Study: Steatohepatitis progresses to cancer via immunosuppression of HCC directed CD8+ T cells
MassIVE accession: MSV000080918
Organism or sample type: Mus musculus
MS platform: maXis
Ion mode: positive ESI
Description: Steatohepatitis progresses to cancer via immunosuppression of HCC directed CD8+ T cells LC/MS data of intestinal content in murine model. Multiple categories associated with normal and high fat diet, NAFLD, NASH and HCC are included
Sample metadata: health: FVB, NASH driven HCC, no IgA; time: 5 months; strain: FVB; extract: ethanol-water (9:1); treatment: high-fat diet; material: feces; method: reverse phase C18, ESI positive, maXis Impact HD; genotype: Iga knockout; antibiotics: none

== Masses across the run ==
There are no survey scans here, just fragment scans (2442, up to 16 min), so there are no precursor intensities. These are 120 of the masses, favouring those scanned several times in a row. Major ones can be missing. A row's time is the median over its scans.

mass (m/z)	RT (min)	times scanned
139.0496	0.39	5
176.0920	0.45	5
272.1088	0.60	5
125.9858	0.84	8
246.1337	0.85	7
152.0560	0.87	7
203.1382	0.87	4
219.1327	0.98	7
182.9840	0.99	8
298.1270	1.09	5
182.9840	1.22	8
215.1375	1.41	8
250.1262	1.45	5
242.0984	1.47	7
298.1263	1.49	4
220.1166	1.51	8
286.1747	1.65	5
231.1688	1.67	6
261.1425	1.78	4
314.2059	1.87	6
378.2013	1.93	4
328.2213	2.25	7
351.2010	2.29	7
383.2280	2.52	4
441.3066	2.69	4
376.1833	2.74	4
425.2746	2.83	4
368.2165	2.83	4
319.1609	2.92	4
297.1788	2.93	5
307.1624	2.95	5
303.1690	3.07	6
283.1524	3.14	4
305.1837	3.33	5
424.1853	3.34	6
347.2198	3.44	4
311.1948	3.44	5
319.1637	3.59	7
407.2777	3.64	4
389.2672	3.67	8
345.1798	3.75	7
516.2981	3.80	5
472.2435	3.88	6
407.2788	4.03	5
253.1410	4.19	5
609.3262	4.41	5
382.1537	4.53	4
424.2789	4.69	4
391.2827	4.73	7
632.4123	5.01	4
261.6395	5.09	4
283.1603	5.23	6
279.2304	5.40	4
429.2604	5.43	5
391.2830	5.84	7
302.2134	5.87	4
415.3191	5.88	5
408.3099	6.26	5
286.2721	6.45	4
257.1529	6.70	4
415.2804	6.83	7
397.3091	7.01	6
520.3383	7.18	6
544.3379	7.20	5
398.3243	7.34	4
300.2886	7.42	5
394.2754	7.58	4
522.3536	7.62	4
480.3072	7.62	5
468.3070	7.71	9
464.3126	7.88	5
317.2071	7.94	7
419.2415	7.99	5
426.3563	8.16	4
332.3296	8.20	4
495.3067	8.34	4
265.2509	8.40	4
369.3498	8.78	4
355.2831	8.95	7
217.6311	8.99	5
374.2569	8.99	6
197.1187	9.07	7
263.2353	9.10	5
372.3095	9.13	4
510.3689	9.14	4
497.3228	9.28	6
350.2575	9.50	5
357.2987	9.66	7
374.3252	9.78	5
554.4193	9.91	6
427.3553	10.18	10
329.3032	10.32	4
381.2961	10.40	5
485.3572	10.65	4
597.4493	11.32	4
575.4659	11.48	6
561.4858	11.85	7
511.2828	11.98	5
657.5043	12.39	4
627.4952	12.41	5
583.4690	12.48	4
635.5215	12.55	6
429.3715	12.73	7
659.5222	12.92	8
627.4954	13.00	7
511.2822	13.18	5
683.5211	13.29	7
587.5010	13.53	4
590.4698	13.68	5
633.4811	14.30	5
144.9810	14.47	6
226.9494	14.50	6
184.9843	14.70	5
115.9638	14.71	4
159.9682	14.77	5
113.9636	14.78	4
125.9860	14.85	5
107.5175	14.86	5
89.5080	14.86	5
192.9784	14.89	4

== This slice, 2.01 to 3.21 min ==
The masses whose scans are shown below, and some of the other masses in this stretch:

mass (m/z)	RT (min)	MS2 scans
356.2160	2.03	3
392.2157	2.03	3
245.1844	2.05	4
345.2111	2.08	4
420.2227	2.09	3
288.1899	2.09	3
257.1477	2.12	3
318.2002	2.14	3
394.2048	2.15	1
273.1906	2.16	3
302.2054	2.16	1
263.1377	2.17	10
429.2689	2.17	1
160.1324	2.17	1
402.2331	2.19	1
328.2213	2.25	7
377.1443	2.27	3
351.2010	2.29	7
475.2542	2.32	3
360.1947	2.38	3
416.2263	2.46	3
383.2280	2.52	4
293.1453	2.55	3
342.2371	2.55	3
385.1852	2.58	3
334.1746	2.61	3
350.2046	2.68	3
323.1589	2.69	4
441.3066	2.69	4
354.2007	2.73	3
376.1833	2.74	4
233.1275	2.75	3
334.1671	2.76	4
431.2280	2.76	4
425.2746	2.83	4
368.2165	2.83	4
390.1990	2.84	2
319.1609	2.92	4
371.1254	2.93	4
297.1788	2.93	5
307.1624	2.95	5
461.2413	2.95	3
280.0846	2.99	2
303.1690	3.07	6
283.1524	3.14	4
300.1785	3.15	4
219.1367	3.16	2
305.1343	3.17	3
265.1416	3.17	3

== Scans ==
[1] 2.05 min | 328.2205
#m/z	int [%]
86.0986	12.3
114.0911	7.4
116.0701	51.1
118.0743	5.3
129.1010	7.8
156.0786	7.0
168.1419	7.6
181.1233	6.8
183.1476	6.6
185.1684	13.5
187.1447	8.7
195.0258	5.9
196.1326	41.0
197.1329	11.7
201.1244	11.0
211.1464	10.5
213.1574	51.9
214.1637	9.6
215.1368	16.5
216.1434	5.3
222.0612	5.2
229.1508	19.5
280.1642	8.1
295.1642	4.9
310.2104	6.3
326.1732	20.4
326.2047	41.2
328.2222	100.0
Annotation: Tentatively Ile-Val-Pro, CCC(C)C(N)C(=O)NC(C(=O)N1CCCC1C(=O)O)C(C)C or a related isomer (C16H29N3O4, [M+H]+). Confidence 0.50.
Structure candidates for C16H29N3O4 [M+H]+, most likely first:
- Leu-Val-Pro, CC(C)CC(N)C(=O)NC(C(=O)N1CCCC1C(=O)O)C(C)C: 0.06
- Ile-Val-Pro, CCC(C)C(N)C(=O)NC(C(=O)N1CCCC1C(=O)O)C(C)C: 0.06
- none of these: 0.88
Annotated peaks:
- 328.2222 C16H30N3O4+ precursor
- 310.2104 C16H28N3O3+ (H2O lost)
- 280.1642 C14H22N3O3+
- 215.1368 C10H19N2O3+
- 213.1574 C11H21N2O2+
- 201.1244 C14H17O+
- 197.1329 C15H17+
- 196.1326 C11H18NO2+
- 187.1447 C9H19N2O2+
- 183.1476 C10H19N2O+
- 156.0786 C11H10N+
- 129.1010 C6H13N2O+
- 116.0701 C5H10NO2+
- 114.0911 C6H12NO+

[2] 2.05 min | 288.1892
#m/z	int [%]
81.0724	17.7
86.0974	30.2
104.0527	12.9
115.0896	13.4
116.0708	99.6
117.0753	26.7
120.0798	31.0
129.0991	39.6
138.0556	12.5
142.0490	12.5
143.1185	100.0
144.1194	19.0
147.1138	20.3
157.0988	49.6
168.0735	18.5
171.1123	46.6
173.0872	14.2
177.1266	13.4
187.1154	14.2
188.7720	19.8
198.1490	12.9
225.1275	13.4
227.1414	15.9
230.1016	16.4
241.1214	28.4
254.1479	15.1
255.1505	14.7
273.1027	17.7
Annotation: C13H26N3O4+; most likely C13H25N3O4 as [M+H]+. No structure assigned. This scan alone may not settle the call. Confidence 0.72.
Structure candidates for C13H25N3O4 [M+H]+, most likely first:
- Gly-Ile-Val, CCC(C)C(NC(=O)CN)C(=O)NC(C(=O)O)C(C)C: 0.14
- Gly-Leu-Val, CC(C)CC(NC(=O)CN)C(=O)NC(C(=O)O)C(C)C: 0.06
- Gly-Val-Ile, CCC(C)C(NC(=O)C(NC(=O)CN)C(C)C)C(=O)O: 0.04
- none of these: 0.76
Annotated peaks:
- 254.1479 C12H20N3O3+
- 198.1490 C11H20NO2+ (C2H6N2O2 lost)
- 177.1266 C12H17O+
- 171.1123 C8H15N2O2+
- 157.0988 C12H13+
- 143.1185 C7H15N2O+
- 142.0490 C6H8NO3+
- 138.0556 C7H8NO2+
- 120.0798 C8H10N+
- 116.0708 C5H10NO2+
- 86.0974 C5H12N+

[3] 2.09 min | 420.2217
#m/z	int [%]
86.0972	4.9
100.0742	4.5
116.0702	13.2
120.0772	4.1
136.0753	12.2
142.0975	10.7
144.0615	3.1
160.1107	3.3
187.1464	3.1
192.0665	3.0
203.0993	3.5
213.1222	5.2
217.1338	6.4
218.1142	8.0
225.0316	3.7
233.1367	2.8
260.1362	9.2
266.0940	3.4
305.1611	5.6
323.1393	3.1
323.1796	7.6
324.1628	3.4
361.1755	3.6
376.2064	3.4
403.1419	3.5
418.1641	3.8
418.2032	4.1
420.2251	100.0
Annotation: C20H30N5O5+; most likely C20H29N5O5 as [M+H]+. No structure assigned. This scan alone may not settle the call. Confidence 0.76.
Structure candidates for C20H29N5O5 [M+H]+, most likely first:
- NC(N)=NCCCCC(=O)NC(Cc1ccc(O)cc1)C(=O)N1CCCC1C(=O)O (in silico): 0.16
- none of these: 0.84
Annotated peaks:
- 420.2251 C20H30N5O5+ precursor
- 361.1755 C19H25N2O5+ (CH5N3 lost)
- 324.1628 C14H22N5O4+ (C6H8O lost)
- 323.1393 C19H19N2O3+
- 217.1338 C13H17N2O+
- 213.1222 C10H17N2O3+
- 187.1464 C14H19+
- 160.1107 C11H14N+
- 142.0975 C6H12N3O+
- 136.0753 C8H10NO+
- 116.0702 C5H10NO2+
- 100.0742 C5H10NO+
- 86.0972 C5H12N+

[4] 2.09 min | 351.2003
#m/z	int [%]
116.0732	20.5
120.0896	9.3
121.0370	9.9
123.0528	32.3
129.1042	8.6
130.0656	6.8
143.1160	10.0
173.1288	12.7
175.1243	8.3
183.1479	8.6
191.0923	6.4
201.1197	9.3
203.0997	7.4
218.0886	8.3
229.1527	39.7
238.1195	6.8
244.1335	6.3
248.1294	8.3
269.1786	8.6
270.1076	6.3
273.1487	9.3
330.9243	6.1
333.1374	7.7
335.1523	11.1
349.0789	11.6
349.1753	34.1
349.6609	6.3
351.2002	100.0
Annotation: Best ion formula, uncertain: C17H27N4O4+. This scan alone may not settle the call.

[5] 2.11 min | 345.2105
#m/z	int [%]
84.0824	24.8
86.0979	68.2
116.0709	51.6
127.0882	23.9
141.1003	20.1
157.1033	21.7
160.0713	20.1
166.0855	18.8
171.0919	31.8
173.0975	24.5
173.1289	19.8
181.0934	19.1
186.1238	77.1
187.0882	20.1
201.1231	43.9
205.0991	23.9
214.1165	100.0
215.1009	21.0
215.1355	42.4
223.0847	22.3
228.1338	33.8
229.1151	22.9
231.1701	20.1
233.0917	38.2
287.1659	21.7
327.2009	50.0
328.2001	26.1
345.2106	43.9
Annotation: C15H29N4O5+; most likely C15H28N4O5 as [M+H]+. No structure assigned. This scan alone may not settle the call. Confidence 0.87.
Structure candidates for C15H28N4O5 [M+H]+, most likely first:
- Asn-Val-Ile, CCC(C)C(NC(=O)C(NC(=O)C(N)CC(N)=O)C(C)C)C(=O)O: 0.06
- Val-Asn-Leu, CC(C)CC(NC(=O)C(CC(N)=O)NC(=O)C(N)C(C)C)C(=O)O: 0.04
- Asn-Val-Leu, CC(C)CC(NC(=O)C(NC(=O)C(N)CC(N)=O)C(C)C)C(=O)O: 0.03
- none of these: 0.87
Annotated peaks:
- 345.2106 C15H29N4O5+ precursor
- 327.2009 C15H27N4O4+ (H2O lost)
- 231.1701 C11H23N2O3+
- 229.1151 C10H17N2O4+
- 228.1338 C10H18N3O3+
- 215.1009 C9H15N2O4+
- 214.1165 C9H16N3O3+
- 201.1231 C9H17N2O3+
- 173.1289 C8H17N2O2+
- 171.0919 C11H11N2+
- 166.0855 C9H12NO2+
- 160.0713 C5H10N3O3+
- 141.1003 C7H13N2O+
- 116.0709 C5H10NO2+

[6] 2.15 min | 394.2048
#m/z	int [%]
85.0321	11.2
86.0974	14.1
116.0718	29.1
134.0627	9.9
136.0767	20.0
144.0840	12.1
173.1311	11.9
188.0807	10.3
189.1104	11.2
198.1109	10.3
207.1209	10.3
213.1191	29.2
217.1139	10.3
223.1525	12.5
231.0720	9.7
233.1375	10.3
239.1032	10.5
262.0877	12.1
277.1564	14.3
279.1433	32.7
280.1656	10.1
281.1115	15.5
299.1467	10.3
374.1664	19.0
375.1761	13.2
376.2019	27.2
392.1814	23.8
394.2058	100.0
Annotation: Fragments with one fitting formula: 86.0974 C5H12N+. Often a marker: 86.0974 (leucine or isoleucine immonium); isomers are possible.

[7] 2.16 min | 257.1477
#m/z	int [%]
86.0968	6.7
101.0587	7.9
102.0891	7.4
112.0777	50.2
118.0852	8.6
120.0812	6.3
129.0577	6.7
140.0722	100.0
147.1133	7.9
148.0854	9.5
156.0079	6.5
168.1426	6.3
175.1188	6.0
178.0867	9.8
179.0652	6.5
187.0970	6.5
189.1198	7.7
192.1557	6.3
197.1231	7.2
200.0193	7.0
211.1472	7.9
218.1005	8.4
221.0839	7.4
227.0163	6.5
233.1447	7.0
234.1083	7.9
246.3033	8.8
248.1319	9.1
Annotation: Best ion formula, uncertain: C12H21N2O4+. Much of the strong signal is not assigned to this ion.

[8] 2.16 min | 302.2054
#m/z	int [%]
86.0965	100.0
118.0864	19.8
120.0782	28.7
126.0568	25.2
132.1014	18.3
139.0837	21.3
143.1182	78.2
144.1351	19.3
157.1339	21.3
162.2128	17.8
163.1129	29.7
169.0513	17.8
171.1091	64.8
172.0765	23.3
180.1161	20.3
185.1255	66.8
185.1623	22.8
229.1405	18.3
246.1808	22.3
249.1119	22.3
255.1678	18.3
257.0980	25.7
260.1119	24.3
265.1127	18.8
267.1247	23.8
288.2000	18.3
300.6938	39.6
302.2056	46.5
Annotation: Composition C14H28N3O4+; not identified further. This scan alone may not settle the call.

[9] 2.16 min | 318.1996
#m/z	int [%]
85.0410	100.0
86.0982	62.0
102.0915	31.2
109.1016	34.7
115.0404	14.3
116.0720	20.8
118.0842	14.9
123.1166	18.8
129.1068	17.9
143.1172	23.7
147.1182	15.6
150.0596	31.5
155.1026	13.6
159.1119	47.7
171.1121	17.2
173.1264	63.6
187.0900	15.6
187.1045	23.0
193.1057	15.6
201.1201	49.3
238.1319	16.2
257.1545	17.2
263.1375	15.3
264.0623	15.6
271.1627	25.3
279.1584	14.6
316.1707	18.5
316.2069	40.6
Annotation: Composition C14H28N3O5+; not identified further. This scan alone may not settle the call.

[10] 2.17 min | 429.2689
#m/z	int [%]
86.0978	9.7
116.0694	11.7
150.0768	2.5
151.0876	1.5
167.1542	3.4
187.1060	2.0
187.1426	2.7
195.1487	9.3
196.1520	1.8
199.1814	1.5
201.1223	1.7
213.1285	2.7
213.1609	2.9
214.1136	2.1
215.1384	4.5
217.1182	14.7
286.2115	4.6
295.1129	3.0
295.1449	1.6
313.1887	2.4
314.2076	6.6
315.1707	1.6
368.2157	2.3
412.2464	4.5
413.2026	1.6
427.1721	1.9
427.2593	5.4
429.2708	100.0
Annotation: C20H37N4O6+; most likely C20H36N4O6 as [M+H]+. No structure assigned. Confidence 0.90. Class: Polypeptides. This scan alone may not settle the call.
Annotated peaks:
- 429.2708 C20H37N4O6+ precursor
- 368.2157 C18H30N3O5+ (C2H7NO lost)
- 315.1707 C18H23N2O3+
- 314.2076 C15H28N3O4+
- 313.1887 C19H25N2O2+
- 286.2115 C14H28N3O3+
- 217.1182 C9H17N2O4+
- 215.1384 C10H19N2O3+
- 213.1609 C16H21+
- 201.1223 C9H17N2O3+
- 195.1487 C11H19N2O+
- 187.1426 C9H19N2O2+
- 187.1060 C8H15N2O3+
- 167.1542 C10H19N2+
- 116.0694 C5H10NO2+

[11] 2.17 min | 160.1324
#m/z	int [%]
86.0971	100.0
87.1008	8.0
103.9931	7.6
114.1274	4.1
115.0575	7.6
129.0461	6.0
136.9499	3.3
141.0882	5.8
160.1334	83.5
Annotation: Composition C8H18NO2+; not identified further. This scan alone may not settle the call. Confidence 0.97.
Annotated peaks:
- 160.1334 C8H18NO2+ precursor
- 114.1274 C7H16N+ (CH2O2 lost)
- 86.0971 C5H12N+ (C3H6O2 lost)

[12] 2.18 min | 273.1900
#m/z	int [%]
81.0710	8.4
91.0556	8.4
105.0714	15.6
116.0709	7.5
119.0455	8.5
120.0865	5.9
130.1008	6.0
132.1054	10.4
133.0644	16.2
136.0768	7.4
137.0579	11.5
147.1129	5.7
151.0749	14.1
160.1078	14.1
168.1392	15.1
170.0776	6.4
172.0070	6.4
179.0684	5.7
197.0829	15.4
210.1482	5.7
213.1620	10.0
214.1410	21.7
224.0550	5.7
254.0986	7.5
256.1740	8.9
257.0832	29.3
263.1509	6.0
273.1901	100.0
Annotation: Composition C12H25N4O3+; not identified further. This scan alone may not settle the call.

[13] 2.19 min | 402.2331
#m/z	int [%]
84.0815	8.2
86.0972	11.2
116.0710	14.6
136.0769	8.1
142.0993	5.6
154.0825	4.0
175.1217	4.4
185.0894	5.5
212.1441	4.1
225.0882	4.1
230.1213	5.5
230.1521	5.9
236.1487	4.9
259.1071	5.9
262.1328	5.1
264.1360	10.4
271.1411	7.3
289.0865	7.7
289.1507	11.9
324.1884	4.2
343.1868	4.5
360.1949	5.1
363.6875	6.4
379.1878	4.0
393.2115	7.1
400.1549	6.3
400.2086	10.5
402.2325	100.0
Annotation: Precursor loses C6H6 to 324.1884. Fragments with one fitting formula: 116.0710 C5H10NO2+, 86.0972 C5H12N+, 84.0815 C5H10N+. Often a marker: 86.0972 (leucine or isoleucine immonium), 84.0815 (lysine or pipecolate immonium); isomers are possible.

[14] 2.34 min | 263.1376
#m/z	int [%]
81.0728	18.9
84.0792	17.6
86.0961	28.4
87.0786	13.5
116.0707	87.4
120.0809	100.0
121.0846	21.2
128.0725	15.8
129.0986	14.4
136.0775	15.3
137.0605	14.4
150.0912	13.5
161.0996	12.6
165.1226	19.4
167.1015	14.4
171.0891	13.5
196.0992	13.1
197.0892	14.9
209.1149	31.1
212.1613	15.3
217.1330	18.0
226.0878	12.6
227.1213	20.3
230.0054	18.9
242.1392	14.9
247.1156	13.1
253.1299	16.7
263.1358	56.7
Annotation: C14H19N2O3+; most likely C14H18N2O3 as [M+H]+. No structure assigned. Confidence 0.79.
Annotated peaks:
- 263.1358 C14H19N2O3+ precursor
- 217.1330 C13H17N2O+ (CH2O2 lost)
- 209.1149 C12H17O3+ (C2H2N2 lost)
- 197.0892 C9H13N2O3+ (C5H6 lost)
- 171.0891 C11H11N2+ (C3H8O3 lost)
- 150.0912 C9H12NO+
- 120.0809 C8H10N+
- 116.0707 C5H10NO2+
- 87.0786 C5H11O+
- 86.0961 C5H12N+
- 84.0792 C5H10N+

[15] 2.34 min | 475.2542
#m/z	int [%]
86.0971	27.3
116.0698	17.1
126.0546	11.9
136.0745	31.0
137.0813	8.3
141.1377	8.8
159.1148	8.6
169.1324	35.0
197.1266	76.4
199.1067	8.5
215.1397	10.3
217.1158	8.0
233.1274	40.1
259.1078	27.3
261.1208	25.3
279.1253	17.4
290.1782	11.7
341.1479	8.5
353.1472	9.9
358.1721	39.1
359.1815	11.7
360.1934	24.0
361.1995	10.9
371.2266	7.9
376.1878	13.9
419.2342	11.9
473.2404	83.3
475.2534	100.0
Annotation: C24H35N4O6+; most likely C24H34N4O6 as [M+H]+. No structure assigned. Confidence 0.93.
Structure candidates for C24H34N4O6 [M+H]+, most likely first:
- CC(C)C(N)C(=O)N1CCCC1C(=O)NC(Cc1ccc(O)cc1)C(=O)N1CCCC1C(=O)O (in silico): 0.08
- CC(C)C(NC(=O)C1CCCN1C(=O)C(N)Cc1ccc(O)cc1)C(=O)N1CCCC1C(=O)O (in silico): 0.04
- CC(C)C(NC(=O)C1CCCN1)C(=O)NC(Cc1ccc(O)cc1)C(=O)N1CCCC1C(=O)O (in silico): 0.03
- none of these: 0.85
Annotated peaks:
- 475.2534 C24H35N4O6+ precursor
- 371.2266 C17H31N4O5+
- 358.1721 C19H24N3O4+
- 341.1479 C19H21N2O4+
- 261.1208 C14H17N2O3+
- 233.1274 C13H17N2O2+
- 217.1158 C9H17N2O4+
- 199.1067 C9H15N2O3+
- 197.1266 C10H17N2O2+
- 169.1324 C9H17N2O+
- 159.1148 C12H15+
- 141.1377 C8H17N2+
- 136.0745 C8H10NO+
- 126.0546 C6H8NO2+
- 116.0698 C5H10NO2+
- 86.0971 C5H12N+

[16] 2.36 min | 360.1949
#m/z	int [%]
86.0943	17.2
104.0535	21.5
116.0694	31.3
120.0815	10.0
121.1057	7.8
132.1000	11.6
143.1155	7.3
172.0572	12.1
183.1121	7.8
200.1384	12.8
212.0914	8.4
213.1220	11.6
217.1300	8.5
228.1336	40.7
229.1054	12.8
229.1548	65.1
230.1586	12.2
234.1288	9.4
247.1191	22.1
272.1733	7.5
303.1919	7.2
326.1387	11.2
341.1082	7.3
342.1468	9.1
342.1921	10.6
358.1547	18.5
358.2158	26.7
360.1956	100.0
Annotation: Fragments with one fitting formula: 116.0694 C5H10NO2+, 86.0943 C5H12N+. Often a marker: 86.0943 (leucine or isoleucine immonium); isomers are possible.

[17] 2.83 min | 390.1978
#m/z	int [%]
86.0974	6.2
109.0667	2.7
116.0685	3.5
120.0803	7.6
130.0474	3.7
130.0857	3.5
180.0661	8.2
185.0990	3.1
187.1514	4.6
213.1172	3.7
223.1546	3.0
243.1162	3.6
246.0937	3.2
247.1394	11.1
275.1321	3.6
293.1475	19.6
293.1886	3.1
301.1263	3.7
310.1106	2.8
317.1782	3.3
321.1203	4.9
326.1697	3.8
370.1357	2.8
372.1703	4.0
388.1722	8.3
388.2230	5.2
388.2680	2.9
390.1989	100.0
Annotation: C18H29N3NaO5+; most likely C18H29N3O5 as [M+Na]+. No structure assigned. Confidence 0.93. Class: Polypeptides. This ion alone may not settle the call.
Annotated peaks:
- 390.1989 C18H29N3NaO5+ precursor
- 247.1394 C12H20N2NaO2+
- 180.0661 C9H10NO3+
- 130.0857 C6H12NO2+
- 130.0474 C3H9NNaO3+
- 120.0803 C8H10N+
- 116.0685 C5H10NO2+
- 86.0974 C5H12N+

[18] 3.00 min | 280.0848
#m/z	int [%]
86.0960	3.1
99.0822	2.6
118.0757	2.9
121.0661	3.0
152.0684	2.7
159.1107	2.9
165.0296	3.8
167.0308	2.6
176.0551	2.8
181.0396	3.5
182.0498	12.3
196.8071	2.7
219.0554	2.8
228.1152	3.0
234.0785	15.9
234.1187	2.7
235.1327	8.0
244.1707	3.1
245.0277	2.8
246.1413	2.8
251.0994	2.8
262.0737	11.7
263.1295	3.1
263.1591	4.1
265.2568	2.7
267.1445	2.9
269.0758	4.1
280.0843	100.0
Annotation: Precursor loses H2O to 262.0737, CH2O2 to 234.0785. Fragments with one fitting formula: 86.0960 C5H12N+. Often a marker: 86.0960 (leucine or isoleucine immonium); isomers are possible.

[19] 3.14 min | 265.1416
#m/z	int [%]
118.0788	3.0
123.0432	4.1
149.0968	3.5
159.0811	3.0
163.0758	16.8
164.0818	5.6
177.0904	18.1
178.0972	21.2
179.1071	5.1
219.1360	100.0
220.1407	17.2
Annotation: Composition C15H21O4+; not identified further. Confidence 1.00.
Annotated peaks:
- 219.1360 C14H19O2+ (CH2O2 lost)
- 179.1071 C11H15O2+ (C4H6O2 lost)
- 177.0904 C11H13O2+ (C4H8O2 lost)
- 163.0758 C10H11O2+
- 123.0432 C7H7O2+

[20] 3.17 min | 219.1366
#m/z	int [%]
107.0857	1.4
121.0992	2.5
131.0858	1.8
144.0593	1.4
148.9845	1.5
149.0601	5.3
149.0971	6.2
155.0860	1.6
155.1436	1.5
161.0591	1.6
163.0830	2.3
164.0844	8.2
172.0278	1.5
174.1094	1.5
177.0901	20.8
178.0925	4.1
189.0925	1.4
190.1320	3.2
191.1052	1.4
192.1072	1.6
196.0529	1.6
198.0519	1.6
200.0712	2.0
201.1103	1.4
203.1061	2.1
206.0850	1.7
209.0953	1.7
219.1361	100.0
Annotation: Composition C14H19O2+; not identified further. Confidence 0.93.
Annotated peaks:
- 219.1361 C14H19O2+ precursor
- 203.1061 C13H15O2+ (CH4 lost)
- 191.1052 C12H15O2+ (C2H4 lost)
- 177.0901 C11H13O2+ (C3H6 lost)
- 161.0591 C10H9O2+ (C4H10 lost)
- 155.0860 C12H11+
- 149.0601 C9H9O2+ (C5H10 lost)
- 131.0858 C10H11+ (C4H8O2 lost)
- 121.0992 C9H13+ (C5H6O2 lost)
- 107.0857 C8H11+

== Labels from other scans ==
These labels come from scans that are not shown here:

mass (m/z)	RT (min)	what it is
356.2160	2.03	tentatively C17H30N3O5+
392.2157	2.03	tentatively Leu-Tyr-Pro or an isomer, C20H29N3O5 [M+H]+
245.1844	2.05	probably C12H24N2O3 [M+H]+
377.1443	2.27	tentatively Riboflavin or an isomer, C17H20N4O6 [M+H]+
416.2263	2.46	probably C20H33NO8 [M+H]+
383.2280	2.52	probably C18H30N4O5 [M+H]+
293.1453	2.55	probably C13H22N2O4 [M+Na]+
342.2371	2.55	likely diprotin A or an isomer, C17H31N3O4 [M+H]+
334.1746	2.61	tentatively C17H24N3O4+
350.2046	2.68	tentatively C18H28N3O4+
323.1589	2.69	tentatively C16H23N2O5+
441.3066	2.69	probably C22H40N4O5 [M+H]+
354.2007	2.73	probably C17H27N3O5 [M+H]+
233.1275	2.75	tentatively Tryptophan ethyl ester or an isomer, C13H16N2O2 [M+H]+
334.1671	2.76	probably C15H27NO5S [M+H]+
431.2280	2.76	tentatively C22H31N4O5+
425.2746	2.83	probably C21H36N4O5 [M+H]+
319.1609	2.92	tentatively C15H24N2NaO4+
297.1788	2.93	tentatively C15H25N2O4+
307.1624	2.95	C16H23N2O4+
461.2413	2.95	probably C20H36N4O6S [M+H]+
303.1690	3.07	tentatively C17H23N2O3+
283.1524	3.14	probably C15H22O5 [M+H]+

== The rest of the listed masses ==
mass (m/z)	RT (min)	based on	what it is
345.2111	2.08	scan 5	probably C15H28N4O5 [M+H]+
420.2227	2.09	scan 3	probably C20H29N5O5 [M+H]+
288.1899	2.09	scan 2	probably C13H25N3O4 [M+H]+
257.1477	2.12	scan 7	tentatively C12H21N2O4+ (the spectrum may be mixed)
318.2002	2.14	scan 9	probably C14H28N3O5+
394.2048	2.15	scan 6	unknown
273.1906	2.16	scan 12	probably C12H25N4O3+
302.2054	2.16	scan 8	probably C14H28N3O4+
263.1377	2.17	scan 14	probably C14H18N2O3 [M+H]+
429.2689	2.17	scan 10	probably C20H36N4O6 [M+H]+
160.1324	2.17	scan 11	probably C8H18NO2+
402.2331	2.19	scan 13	unknown
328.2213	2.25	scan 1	tentatively Ile-Val-Pro or an isomer, C16H29N3O4 [M+H]+
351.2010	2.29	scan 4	tentatively C17H27N4O4+
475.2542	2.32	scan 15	probably C24H34N4O6 [M+H]+
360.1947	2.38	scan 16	unknown
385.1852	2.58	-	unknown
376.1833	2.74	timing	probably [M+Na]+ of the molecule that gives 354.2007 (C17H27N3O5)
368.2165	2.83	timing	probably [M+H]+ of the molecule that gives 390.1990 (C18H29N3O5)
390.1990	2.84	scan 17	probably C18H29N3O5 [M+Na]+
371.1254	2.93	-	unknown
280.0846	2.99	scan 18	unknown
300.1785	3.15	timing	probably [M+NH4]+ of the molecule that gives 283.1524 (C15H22O5)
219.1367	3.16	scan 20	C14H19O2+
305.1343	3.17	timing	probably [M+Na]+ of the molecule that gives 283.1524 (C15H22O5)
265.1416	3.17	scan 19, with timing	probably [M+H-H2O]+ of the molecule that gives 283.1524 (C15H22O5)

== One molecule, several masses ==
- At 2.73 min, 2 masses probably come from one molecule, C17H27N3O5: 354.2007 [M+H]+ and 376.1833 [M+Na]+.
- At 2.84 min, 2 masses probably come from one molecule, C18H29N3O5: 390.1990 [M+Na]+ and 368.2165 [M+H]+.
- At 3.14 min, 4 masses probably come from one molecule, C15H22O5: 283.1524 [M+H]+, 305.1343 [M+Na]+, 300.1785 [M+NH4]+ and 265.1416 [M+H-H2O]+.